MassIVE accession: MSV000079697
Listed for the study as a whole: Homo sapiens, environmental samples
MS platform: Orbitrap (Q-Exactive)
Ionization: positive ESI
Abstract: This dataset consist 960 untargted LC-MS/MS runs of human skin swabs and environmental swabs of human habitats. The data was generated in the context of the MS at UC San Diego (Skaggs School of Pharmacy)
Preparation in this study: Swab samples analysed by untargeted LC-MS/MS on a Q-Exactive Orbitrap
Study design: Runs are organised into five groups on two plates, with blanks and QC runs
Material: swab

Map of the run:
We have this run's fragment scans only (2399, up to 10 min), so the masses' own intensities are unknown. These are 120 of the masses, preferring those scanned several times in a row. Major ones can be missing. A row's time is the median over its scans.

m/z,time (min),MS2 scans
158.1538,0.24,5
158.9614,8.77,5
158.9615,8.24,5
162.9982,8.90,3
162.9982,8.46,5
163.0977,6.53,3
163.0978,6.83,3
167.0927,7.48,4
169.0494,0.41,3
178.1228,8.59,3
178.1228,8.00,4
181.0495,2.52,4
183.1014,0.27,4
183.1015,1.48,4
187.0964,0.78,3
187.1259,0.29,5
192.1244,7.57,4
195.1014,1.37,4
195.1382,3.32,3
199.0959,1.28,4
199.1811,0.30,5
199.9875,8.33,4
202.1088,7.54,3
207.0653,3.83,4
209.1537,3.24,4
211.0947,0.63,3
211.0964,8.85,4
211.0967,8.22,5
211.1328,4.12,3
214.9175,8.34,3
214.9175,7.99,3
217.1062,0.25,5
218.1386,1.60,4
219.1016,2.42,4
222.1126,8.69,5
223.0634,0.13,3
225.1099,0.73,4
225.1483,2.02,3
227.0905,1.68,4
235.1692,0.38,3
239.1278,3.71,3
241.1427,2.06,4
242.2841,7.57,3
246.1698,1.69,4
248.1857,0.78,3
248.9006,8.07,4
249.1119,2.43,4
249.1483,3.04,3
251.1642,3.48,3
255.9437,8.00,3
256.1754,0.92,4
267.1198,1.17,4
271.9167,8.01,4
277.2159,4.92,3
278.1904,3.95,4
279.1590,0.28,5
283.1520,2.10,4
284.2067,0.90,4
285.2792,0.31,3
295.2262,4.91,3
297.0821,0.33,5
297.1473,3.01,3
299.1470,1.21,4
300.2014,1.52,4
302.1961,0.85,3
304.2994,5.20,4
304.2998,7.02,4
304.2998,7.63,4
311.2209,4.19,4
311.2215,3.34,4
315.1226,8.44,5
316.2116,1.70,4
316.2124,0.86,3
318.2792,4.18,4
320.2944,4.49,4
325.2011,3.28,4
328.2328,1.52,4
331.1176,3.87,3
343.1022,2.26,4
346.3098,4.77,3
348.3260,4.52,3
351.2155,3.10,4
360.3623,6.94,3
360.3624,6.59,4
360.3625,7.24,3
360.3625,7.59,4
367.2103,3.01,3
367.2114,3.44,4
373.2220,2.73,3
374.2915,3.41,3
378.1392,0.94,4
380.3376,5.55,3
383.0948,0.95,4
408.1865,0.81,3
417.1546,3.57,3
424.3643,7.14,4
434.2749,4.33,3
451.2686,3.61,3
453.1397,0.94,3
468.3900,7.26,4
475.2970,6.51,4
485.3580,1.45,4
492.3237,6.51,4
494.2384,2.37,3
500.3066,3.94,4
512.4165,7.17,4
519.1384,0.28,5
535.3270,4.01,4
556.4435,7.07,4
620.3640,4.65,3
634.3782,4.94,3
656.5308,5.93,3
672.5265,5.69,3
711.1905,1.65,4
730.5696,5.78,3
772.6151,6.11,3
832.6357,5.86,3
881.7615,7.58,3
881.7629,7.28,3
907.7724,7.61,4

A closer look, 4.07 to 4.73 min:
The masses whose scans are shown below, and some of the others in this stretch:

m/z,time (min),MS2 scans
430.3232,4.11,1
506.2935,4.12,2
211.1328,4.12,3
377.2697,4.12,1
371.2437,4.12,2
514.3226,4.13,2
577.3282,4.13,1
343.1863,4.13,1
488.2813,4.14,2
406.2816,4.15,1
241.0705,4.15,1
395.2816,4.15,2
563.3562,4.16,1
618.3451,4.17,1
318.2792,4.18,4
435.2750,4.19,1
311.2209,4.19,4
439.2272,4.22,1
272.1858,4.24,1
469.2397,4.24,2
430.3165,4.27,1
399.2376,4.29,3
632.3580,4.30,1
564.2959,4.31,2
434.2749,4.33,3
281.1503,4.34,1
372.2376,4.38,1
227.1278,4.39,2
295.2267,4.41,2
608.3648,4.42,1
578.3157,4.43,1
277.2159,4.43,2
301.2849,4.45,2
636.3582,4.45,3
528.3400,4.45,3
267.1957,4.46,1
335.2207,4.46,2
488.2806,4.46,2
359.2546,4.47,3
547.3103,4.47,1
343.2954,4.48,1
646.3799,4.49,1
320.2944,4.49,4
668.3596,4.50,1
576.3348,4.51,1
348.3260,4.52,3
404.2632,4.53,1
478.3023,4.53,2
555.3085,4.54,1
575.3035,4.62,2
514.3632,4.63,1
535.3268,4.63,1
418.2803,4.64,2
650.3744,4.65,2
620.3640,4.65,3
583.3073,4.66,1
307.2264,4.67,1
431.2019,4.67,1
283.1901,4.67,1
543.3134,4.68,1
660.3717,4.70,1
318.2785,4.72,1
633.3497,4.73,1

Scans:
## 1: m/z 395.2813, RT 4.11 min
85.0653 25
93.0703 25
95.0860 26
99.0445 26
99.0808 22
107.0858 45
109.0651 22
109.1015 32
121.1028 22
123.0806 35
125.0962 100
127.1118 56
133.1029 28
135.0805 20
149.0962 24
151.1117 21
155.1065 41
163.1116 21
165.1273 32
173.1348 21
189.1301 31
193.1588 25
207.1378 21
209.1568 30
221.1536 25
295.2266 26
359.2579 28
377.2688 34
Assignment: Small ions: 165.1273 C11H17O+, 163.1116 C11H15O+, 155.1065 C9H15O2+, 151.1117 C10H15O+, 149.0962 C10H13O+, 135.0805 C9H11O+, 127.1118 C8H15O+, 125.0962 C8H13O+, 123.0806 C8H11O+, 109.1015 C8H13+, 109.0651 C7H9O+, 107.0858 C8H11+, 99.0808 C6H11O+, 99.0445 C5H7O2+, 95.0860 C7H11+, 93.0703 C7H9+, 85.0653 C5H9O+.

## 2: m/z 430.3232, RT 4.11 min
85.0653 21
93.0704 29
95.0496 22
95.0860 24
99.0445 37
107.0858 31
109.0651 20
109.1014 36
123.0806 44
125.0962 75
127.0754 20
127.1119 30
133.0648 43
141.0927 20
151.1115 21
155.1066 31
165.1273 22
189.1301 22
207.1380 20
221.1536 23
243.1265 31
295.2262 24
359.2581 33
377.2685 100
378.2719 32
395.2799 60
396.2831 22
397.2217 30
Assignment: Small ions: 165.1273 C11H17O+, 155.1066 C9H15O2+, 151.1115 C10H15O+, 127.1119 C8H15O+, 127.0754 C7H11O2+, 125.0962 C8H13O+, 123.0806 C8H11O+, 109.1014 C8H13+, 109.0651 C7H9O+, 107.0858 C8H11+, 99.0445 C5H7O2+, 95.0860 C7H11+, 95.0496 C6H7O+, 93.0704 C7H9+, 85.0653 C5H9O+.

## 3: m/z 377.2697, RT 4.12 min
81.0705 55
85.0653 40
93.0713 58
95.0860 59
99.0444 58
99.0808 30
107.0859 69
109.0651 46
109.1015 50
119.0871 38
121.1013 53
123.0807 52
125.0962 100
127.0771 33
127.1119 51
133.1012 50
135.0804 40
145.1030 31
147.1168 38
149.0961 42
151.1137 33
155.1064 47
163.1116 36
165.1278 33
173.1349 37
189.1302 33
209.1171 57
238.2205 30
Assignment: Ion formula probably C23H37O4+. A better scan would help confirm this. Confidence 0.64.
Fragment ions:
209.1171 C12H17O3+ loss of C11H20O
165.1278 C11H17O+
163.1116 C11H15O+
155.1064 C9H15O2+
149.0961 C10H13O+
147.1168 C11H15+
135.0804 C9H11O+
133.1012 C10H13+
127.1119 C8H15O+
125.0962 C8H13O+
123.0807 C8H11O+
121.1013 C9H13+
109.1015 C8H13+
109.0651 C7H9O+
107.0859 C8H11+
99.0808 C6H11O+
99.0444 C5H7O2+
95.0860 C7H11+
85.0653 C5H9O+
81.0705 C6H9+

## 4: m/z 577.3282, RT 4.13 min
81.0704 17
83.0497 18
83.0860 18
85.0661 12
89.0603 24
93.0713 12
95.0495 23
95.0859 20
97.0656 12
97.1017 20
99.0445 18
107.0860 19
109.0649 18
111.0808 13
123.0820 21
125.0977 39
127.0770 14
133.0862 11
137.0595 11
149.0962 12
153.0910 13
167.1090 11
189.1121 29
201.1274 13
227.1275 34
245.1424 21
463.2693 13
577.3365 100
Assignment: Small ions: 149.0962 C10H13O+, 133.0862 C6H13O3+, 111.0808 C7H11O+, 109.0649 C7H9O+, 107.0860 C8H11+, 99.0445 C5H7O2+, 97.1017 C7H13+, 95.0859 C7H11+, 95.0495 C6H7O+, 89.0603 C4H9O2+, 83.0860 C6H11+, 83.0497 C5H7O+, 81.0704 C6H9+. Possible markers: 133.0862 (polyethylene glycol unit), 89.0603 (polyethylene glycol unit).

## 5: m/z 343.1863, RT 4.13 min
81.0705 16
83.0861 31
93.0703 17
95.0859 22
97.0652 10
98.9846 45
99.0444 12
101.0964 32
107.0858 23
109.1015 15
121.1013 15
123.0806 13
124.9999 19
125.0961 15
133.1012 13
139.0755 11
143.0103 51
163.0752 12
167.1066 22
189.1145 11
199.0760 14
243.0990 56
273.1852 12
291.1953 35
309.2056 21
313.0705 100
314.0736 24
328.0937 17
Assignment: Ion formula probably C14H32O7P+. This ion alone may not settle the call. Confidence 0.69.
Fragment ions:
243.0990 C8H20O6P+ loss of C6H12O
167.1066 C10H15O2+
163.0752 C10H11O2+
143.0103 C2H8O5P+
139.0755 C8H11O2+
133.1012 C10H13+
125.0961 C8H13O+
124.9999 C2H6O4P+
123.0806 C8H11O+
121.1013 C9H13+
109.1015 C8H13+
107.0858 C8H11+
101.0964 C6H13O+
99.0444 C5H7O2+
98.9846 H4O4P+
97.0652 C6H9O+
95.0859 C7H11+
93.0703 C7H9+
83.0861 C6H11+
81.0705 C6H9+

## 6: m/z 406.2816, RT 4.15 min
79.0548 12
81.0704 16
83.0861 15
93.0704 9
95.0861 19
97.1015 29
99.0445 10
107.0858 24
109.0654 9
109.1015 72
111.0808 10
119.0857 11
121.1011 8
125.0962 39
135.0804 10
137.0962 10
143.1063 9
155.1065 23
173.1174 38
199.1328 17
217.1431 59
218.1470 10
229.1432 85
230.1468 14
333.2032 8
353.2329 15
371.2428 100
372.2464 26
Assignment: Small ions: 173.1174 C9H17O3+, 155.1065 C9H15O2+, 137.0962 C9H13O+, 135.0804 C9H11O+, 125.0962 C8H13O+, 121.1011 C9H13+, 119.0857 C9H11+, 111.0808 C7H11O+, 109.1015 C8H13+, 109.0654 C7H9O+, 107.0858 C8H11+, 99.0445 C5H7O2+, 97.1015 C7H13+, 95.0861 C7H11+, 93.0704 C7H9+, 83.0861 C6H11+, 81.0704 C6H9+, 79.0548 C6H7+.

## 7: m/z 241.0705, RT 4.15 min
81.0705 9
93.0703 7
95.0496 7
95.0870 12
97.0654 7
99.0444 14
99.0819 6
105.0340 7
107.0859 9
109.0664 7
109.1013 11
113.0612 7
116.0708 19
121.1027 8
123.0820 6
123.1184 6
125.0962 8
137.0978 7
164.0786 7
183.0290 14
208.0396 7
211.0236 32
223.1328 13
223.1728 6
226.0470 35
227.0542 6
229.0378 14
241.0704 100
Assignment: Ion formula probably C11H13O6+.

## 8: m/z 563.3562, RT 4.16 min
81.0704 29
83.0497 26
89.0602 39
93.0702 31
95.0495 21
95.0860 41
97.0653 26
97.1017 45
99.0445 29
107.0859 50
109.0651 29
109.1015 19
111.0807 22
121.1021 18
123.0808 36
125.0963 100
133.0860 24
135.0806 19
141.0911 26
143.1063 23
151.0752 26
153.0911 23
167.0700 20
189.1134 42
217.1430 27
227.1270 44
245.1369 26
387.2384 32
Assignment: Ion formula probably C30H52NaO8+. This ion alone may not settle the call. Confidence 0.71.
Fragment ions:
387.2384 C20H35O7+ loss of C10H17NaO
245.1369 C10H22NaO5+
227.1270 C12H19O4+
217.1430 C11H21O4+
167.0700 C9H11O3+
153.0911 C9H13O2+
151.0752 C9H11O2+
143.1063 C8H15O2+
141.0911 C8H13O2+
135.0806 C9H11O+
125.0963 C8H13O+
123.0808 C8H11O+
121.1021 C9H13+
111.0807 C7H11O+
109.1015 C8H13+
109.0651 C7H9O+
107.0859 C8H11+
99.0445 C5H7O2+
97.1017 C7H13+
97.0653 C6H9O+
95.0860 C7H11+
95.0495 C6H7O+
93.0702 C7H9+
83.0497 C5H7O+
81.0704 C6H9+

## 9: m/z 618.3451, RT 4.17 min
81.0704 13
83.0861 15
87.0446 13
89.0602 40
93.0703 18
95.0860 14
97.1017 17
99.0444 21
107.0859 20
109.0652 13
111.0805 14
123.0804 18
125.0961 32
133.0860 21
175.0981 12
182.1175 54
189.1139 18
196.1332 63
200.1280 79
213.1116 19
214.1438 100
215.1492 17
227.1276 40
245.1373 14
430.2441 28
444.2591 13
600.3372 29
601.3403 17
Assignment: Small ions: 133.0860 C6H13O3+, 125.0961 C8H13O+, 123.0804 C8H11O+, 111.0805 C7H11O+, 109.0652 C7H9O+, 107.0859 C8H11+, 99.0444 C5H7O2+, 97.1017 C7H13+, 95.0860 C7H11+, 93.0703 C7H9+, 89.0602 C4H9O2+, 87.0446 C4H7O2+, 83.0861 C6H11+, 81.0704 C6H9+. Possible markers: 133.0860 (polyethylene glycol unit), 89.0602 (polyethylene glycol unit).

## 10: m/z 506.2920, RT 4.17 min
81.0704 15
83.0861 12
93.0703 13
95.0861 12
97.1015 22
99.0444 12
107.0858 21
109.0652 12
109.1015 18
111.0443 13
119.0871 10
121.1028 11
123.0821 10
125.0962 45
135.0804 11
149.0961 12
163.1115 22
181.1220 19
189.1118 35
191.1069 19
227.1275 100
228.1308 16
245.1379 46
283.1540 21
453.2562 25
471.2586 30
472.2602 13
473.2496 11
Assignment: Small ions: 163.1115 C11H15O+, 149.0961 C10H13O+, 135.0804 C9H11O+, 125.0962 C8H13O+, 111.0443 C6H7O2+, 109.1015 C8H13+, 109.0652 C7H9O+, 107.0858 C8H11+, 99.0444 C5H7O2+, 97.1015 C7H13+, 95.0861 C7H11+, 93.0703 C7H9+, 83.0861 C6H11+, 81.0704 C6H9+. Formula candidates: C28H44NO5S+ 0.33.

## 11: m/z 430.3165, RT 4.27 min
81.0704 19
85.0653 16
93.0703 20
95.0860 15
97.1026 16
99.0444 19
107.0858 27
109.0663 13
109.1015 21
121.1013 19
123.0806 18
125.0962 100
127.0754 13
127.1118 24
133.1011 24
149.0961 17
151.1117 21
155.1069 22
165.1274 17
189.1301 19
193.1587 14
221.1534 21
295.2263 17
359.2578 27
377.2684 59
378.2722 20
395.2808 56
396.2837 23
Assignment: C23H44NO6+; most likely C23H40O6 as [M+NH4]+. No structure assigned. Confidence 0.90.
Fragment ions:
395.2808 C23H39O5+ loss of H2O + NH3
377.2684 C23H37O4+ loss of 2 H2O + NH3
359.2578 C23H35O3+
295.2263 C18H31O3+ loss of C5H13NO3
221.1534 C14H21O2+
193.1587 C13H21O+
165.1274 C11H17O+
155.1069 C9H15O2+
151.1117 C10H15O+
149.0961 C10H13O+
133.1011 C10H13+
127.1118 C8H15O+
127.0754 C7H11O2+
125.0962 C8H13O+
123.0806 C8H11O+
121.1013 C9H13+
109.1015 C8H13+
107.0858 C8H11+
99.0444 C5H7O2+
95.0860 C7H11+
93.0703 C7H9+
85.0653 C5H9O+
81.0704 C6H9+

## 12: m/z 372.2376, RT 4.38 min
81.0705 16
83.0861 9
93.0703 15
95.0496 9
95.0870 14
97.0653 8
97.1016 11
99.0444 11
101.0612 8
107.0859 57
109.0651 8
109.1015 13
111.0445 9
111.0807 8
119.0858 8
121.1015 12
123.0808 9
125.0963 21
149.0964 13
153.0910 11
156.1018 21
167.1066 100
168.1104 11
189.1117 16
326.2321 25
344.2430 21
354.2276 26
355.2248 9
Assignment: Ion formula C19H34NO6+; adduct and structure open. Confidence 0.99.
Fragment ions:
354.2276 C19H32NO5+ loss of H2O
344.2430 C18H34NO5+ loss of CO
326.2321 C18H32NO4+ loss of CH2O2
189.1117 C9H17O4+ loss of C10H17NO2
167.1066 C10H15O2+
156.1018 C8H14NO2+
153.0910 C9H13O2+
149.0964 C10H13O+
125.0963 C8H13O+
123.0808 C8H11O+
121.1015 C9H13+
119.0858 C9H11+
111.0807 C7H11O+
111.0445 C6H7O2+
109.1015 C8H13+
109.0651 C7H9O+
107.0859 C8H11+
99.0444 C5H7O2+
97.1016 C7H13+
97.0653 C6H9O+
95.0496 C6H7O+
93.0703 C7H9+
83.0861 C6H11+
81.0705 C6H9+

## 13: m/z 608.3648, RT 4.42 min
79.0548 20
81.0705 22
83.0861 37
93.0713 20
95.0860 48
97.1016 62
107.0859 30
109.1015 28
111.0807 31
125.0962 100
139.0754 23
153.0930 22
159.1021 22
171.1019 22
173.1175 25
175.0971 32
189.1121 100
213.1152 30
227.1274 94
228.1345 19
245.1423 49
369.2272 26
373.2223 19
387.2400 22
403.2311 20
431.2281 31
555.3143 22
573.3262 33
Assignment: Ion formula C29H54NO12+; adduct and structure open. Confidence 0.96.
Fragment ions:
573.3262 C29H49O11+ loss of H2O + NH3
431.2281 C21H35O9+ loss of C8H19NO3
373.2223 C19H33O7+
369.2272 C20H33O6+
227.1274 C12H19O4+
213.1152 C14H15NO+•
189.1121 C9H17O4+
175.0971 C8H15O4+
173.1175 C9H17O3+
171.1019 C9H15O3+
159.1021 C8H15O3+
139.0754 C8H11O2+
125.0962 C8H13O+
111.0807 C7H11O+
109.1015 C8H13+
107.0859 C8H11+
97.1016 C7H13+
95.0860 C7H11+
83.0861 C6H11+
81.0705 C6H9+
79.0548 C6H7+

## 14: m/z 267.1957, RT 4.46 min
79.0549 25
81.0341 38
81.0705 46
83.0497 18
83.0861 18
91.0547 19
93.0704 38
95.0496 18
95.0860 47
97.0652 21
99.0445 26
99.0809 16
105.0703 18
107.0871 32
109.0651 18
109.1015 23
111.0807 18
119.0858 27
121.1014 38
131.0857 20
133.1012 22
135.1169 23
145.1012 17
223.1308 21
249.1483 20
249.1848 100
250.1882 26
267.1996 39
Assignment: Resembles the [M+H-2H2O]+ spectrum of FA 18:2;O3 (m/z 293.2111); the precursor differs by -C2H2. That gives C16H27O3+. The formula is firmer than the structure.
Fragment ions:
249.1848 C16H25O2+ loss of H2O
145.1012 C11H13+
135.1169 C10H15+ loss of C6H12O3
133.1012 C10H13+ loss of C6H14O3
131.0857 C10H11+
121.1014 C9H13+ loss of C7H14O3
119.0858 C9H11+ loss of C7H16O3
111.0807 C7H11O+ loss of C9H16O2
109.1015 C8H13+ loss of C8H14O3
109.0651 C7H9O+ loss of C9H18O2
105.0703 C8H9+ loss of C8H18O3
99.0809 C6H11O+ loss of C10H16O2
97.0652 C6H9O+ loss of C10H18O2
95.0860 C7H11+ loss of C9H16O3
95.0496 C6H7O+ loss of C10H20O2
93.0704 C7H9+ loss of C9H18O3
91.0547 C7H7+ loss of C9H20O3
83.0861 C6H11+ loss of C10H16O3
83.0497 C5H7O+ loss of C11H20O2
81.0705 C6H9+ loss of C10H18O3
81.0341 C5H5O+ loss of C11H22O2
79.0549 C6H7+ loss of C10H20O3

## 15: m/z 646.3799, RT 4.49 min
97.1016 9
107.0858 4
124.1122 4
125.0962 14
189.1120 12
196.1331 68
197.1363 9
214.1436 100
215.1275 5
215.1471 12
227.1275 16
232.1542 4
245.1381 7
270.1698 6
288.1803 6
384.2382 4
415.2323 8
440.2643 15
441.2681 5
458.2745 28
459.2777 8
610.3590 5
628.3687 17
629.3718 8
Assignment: C32H56NO12+; most likely C32H55NO12 as [M+H]+. No structure assigned. Confidence 0.98.
Fragment ions:
628.3687 C32H54NO11+ loss of H2O
610.3590 C32H52NO10+ loss of 2 H2O
458.2745 C23H40NO8+ loss of C9H16O4
440.2643 C23H38NO7+
415.2323 C21H35O8+
288.1803 C14H26NO5+
270.1698 C14H24NO4+
245.1381 C12H21O5+
227.1275 C12H19O4+
215.1275 C11H19O4+
214.1436 C11H20NO3+
196.1331 C11H18NO2+
189.1120 C9H17O4+
125.0962 C8H13O+
124.1122 C8H14N+
107.0858 C8H11+
97.1016 C7H13+

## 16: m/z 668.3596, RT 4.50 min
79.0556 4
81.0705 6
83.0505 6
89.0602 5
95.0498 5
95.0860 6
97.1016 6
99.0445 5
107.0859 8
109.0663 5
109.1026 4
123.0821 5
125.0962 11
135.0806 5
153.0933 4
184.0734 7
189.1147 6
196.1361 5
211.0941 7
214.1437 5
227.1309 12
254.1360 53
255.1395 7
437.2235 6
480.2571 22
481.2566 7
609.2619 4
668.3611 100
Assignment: Comes out with scan 15, and together they fit one molecule, C32H55NO12, as [M+H]+ there and [M+Na]+ here. So this ion is probably C32H55NNaO12+.
Fragment ions:
668.3611 precursor
480.2571 C23H39NNaO8+ loss of C9H16O4
254.1360 C11H21NNaO4+
227.1309 C15H17NO+•
214.1437 C11H20NO3+
211.0941 C9H16NaO4+
189.1147 C12H15NO+•
135.0806 C9H11O+
125.0962 C8H13O+
107.0859 C8H11+
99.0445 C5H7O2+
97.1016 C7H13+
95.0860 C7H11+
95.0498 C6H7O+
89.0602 C4H9O2+
81.0705 C6H9+

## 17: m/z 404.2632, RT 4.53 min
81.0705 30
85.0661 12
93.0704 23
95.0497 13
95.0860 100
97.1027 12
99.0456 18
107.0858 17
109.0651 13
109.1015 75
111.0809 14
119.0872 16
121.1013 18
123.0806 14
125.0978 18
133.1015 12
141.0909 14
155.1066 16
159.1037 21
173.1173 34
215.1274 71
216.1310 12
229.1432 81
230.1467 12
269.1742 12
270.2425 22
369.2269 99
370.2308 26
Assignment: Ion formula probably C20H38NO7+. Confidence 0.81.
Fragment ions:
369.2269 C20H33O6+ loss of H2O + NH3
270.2425 C16H32NO2+ loss of C4H6O5
269.1742 C15H25O4+ loss of C5H13NO3
229.1432 C12H21O4+ loss of C8H17NO3
215.1274 C11H19O4+ loss of C9H19NO3
173.1173 C9H17O3+
159.1037 C11H13N+•
155.1066 C9H15O2+
141.0909 C8H13O2+
133.1015 C10H13+
123.0806 C8H11O+
121.1013 C9H13+
111.0809 C7H11O+
109.1015 C8H13+
109.0651 C7H9O+
107.0858 C8H11+
95.0860 C7H11+
95.0497 C6H7O+
93.0704 C7H9+
81.0705 C6H9+

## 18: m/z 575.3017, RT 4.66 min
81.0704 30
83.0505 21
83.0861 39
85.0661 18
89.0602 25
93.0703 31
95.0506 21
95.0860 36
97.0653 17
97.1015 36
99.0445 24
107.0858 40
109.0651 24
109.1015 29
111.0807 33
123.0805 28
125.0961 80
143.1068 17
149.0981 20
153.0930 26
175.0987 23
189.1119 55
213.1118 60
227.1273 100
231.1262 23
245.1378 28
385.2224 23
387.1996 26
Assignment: Small ions: 143.1068 C8H15O2+, 125.0961 C8H13O+, 123.0805 C8H11O+, 111.0807 C7H11O+, 109.1015 C8H13+, 109.0651 C7H9O+, 107.0858 C8H11+, 99.0445 C5H7O2+, 97.1015 C7H13+, 97.0653 C6H9O+, 95.0860 C7H11+, 93.0703 C7H9+, 89.0602 C4H9O2+, 83.0861 C6H11+, 81.0704 C6H9+. Possible markers: 89.0602 (polyethylene glycol unit). Formula candidates: C32H47O7S+ 0.15; C35H43O7+ 0.14; C26H48NaO12+ 0.08.

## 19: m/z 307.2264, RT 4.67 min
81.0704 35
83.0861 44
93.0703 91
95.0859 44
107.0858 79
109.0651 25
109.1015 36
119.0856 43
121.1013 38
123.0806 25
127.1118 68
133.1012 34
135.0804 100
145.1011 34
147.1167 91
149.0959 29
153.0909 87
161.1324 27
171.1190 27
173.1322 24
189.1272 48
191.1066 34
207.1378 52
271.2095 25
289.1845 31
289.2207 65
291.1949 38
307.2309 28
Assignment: C19H31O3+; most likely C19H30O3 as [M+H]+. No structure assigned. Confidence 0.80.
Fragment ions:
291.1949 C18H27O3+ loss of CH4
207.1378 C13H19O2+ loss of C6H12O
191.1066 C12H15O2+ loss of C7H16O
189.1272 C13H17O+ loss of C6H14O2
173.1322 C13H17+ loss of C6H14O3
161.1324 C12H17+ loss of C7H14O3
153.0909 C9H13O2+ loss of C10H18O
149.0959 C10H13O+ loss of C9H18O2
147.1167 C11H15+ loss of C8H16O3
145.1011 C11H13+ loss of C8H18O3
135.0804 C9H11O+ loss of C10H20O2
133.1012 C10H13+ loss of C9H18O3
127.1118 C8H15O+ loss of C11H16O2
123.0806 C8H11O+ loss of C11H20O2
121.1013 C9H13+ loss of C10H18O3
119.0856 C9H11+ loss of C10H20O3
109.1015 C8H13+ loss of C11H18O3
109.0651 C7H9O+ loss of C12H22O2
107.0858 C8H11+
95.0859 C7H11+
93.0703 C7H9+
83.0861 C6H11+
81.0704 C6H9+

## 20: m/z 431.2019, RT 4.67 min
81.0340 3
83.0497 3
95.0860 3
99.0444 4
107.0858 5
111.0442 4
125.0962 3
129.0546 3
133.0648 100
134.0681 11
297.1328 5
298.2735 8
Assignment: Formula candidates: C19H31N2O9+ 0.48.

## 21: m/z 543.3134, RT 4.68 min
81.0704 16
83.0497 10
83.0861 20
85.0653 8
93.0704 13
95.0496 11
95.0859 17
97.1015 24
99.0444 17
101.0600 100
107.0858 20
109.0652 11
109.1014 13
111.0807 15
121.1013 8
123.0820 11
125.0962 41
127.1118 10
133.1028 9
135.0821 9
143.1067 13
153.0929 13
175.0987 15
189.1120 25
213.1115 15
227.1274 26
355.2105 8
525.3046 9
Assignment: Ion formula probably C28H47O10+. Confidence 0.88.
Fragment ions:
525.3046 C28H45O9+ loss of H2O
355.2105 C19H31O6+ loss of C9H16O4
227.1274 C12H19O4+
213.1115 C11H17O4+
189.1120 C9H17O4+
143.1067 C8H15O2+
127.1118 C8H15O+
125.0962 C8H13O+
121.1013 C9H13+
111.0807 C7H11O+
109.1014 C8H13+
109.0652 C7H9O+
107.0858 C8H11+
101.0600 C5H9O2+
99.0444 C5H7O2+
97.1015 C7H13+
95.0859 C7H11+
95.0496 C6H7O+
93.0704 C7H9+
85.0653 C5H9O+
83.0861 C6H11+
83.0497 C5H7O+
81.0704 C6H9+

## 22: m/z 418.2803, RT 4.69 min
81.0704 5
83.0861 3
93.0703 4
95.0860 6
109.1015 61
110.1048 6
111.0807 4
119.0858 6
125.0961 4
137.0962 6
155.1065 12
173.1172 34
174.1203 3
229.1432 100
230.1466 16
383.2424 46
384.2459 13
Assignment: Ion formula probably C21H40NO7+.
Fragment ions:
383.2424 C21H35O6+ loss of H2O + NH3
229.1432 C12H21O4+ loss of C9H19NO3
173.1172 C9H17O3+
155.1065 C9H15O2+
137.0962 C9H13O+
119.0858 C9H11+
109.1015 C8H13+
95.0860 C7H11+
93.0703 C7H9+
81.0704 C6H9+

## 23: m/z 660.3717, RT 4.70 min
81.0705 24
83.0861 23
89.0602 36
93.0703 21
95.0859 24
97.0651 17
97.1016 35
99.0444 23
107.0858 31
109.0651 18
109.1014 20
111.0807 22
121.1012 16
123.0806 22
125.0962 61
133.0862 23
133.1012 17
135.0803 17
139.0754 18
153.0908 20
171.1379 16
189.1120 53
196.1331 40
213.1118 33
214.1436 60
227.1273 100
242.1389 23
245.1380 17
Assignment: Ion formula probably C32H50N7O8+. The call may need more than this one scan. Confidence 0.69.
Fragment ions:
245.1380 C12H21O5+
242.1389 C12H20NO4+
227.1273 C12H19O4+
214.1436 C11H20NO3+
213.1118 C11H17O4+
196.1331 C11H18NO2+
189.1120 C9H17O4+
171.1379 C10H19O2+
153.0908 C9H13O2+
139.0754 C8H11O2+
135.0803 C9H11O+
133.1012 C10H13+
125.0962 C8H13O+
123.0806 C8H11O+
121.1012 C9H13+
111.0807 C7H11O+
109.1014 C8H13+
109.0651 C7H9O+
107.0858 C8H11+
99.0444 C5H7O2+
97.1016 C7H13+
97.0651 C6H9O+
95.0859 C7H11+
93.0703 C7H9+
83.0861 C6H11+
81.0705 C6H9+

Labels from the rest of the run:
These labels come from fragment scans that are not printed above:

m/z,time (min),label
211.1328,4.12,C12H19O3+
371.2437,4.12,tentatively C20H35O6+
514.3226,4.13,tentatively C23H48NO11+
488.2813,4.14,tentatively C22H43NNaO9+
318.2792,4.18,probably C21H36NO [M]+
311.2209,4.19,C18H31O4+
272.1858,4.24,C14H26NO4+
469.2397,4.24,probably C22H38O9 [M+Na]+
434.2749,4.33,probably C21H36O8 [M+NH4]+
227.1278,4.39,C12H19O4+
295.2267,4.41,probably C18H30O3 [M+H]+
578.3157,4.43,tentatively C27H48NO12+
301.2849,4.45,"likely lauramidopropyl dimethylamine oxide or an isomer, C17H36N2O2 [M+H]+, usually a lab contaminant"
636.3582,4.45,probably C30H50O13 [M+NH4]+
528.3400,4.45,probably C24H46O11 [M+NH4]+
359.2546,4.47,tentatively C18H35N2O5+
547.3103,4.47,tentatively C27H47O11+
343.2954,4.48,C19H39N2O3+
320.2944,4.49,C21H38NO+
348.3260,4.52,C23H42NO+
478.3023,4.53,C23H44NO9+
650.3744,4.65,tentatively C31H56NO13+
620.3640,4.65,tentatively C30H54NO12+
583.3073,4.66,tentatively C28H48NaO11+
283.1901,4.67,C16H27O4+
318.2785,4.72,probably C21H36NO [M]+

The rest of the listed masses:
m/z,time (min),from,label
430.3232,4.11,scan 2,unassigned
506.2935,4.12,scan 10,unassigned
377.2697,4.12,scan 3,tentatively C23H37O4+
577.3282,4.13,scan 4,unassigned
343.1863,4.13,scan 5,tentatively C14H32O7P+
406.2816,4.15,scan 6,unassigned
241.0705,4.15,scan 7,tentatively C11H13O6+
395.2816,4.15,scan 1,unassigned
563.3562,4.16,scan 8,tentatively C30H52NaO8+
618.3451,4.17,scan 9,unassigned
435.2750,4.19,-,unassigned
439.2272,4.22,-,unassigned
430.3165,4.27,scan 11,probably C23H40O6 [M+NH4]+
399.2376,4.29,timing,probably [M+H-H2O]+ of the molecule that gives 434.2749 (C21H36O8)
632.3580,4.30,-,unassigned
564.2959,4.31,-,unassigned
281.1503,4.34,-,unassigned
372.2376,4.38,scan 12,C19H34NO6+
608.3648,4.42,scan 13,C29H54NO12+
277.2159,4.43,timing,probably [M+H-H2O]+ of the molecule that gives 295.2267 (C18H30O3)
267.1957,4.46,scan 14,C16H27O3+
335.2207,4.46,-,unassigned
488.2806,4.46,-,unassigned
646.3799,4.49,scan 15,probably C32H55NO12 [M+H]+
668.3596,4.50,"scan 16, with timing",probably [M+Na]+ of the molecule that gives 646.3799 (C32H55NO12)
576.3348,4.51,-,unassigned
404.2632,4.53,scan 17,tentatively C20H38NO7+
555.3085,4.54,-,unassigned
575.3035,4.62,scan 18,unassigned
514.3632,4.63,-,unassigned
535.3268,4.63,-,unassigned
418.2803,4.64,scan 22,tentatively C21H40NO7+
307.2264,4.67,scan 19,probably C19H30O3 [M+H]+
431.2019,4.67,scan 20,unassigned
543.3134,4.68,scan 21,tentatively C28H47O10+
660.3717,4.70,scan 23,tentatively C32H50N7O8+
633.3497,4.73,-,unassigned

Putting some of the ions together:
- At 4.33 min, 2 masses probably come from one molecule, C21H36O8: 434.2749 [M+NH4]+ and 399.2376 [M+H-H2O]+.
- At 4.41 min, 2 masses probably come from one molecule, C18H30O3: 295.2267 [M+H]+ and 277.2159 [M+H-H2O]+.
- At 4.49 min, 2 masses probably come from one molecule, C32H55NO12: 646.3799 [M+H]+ and 668.3596 [M+Na]+.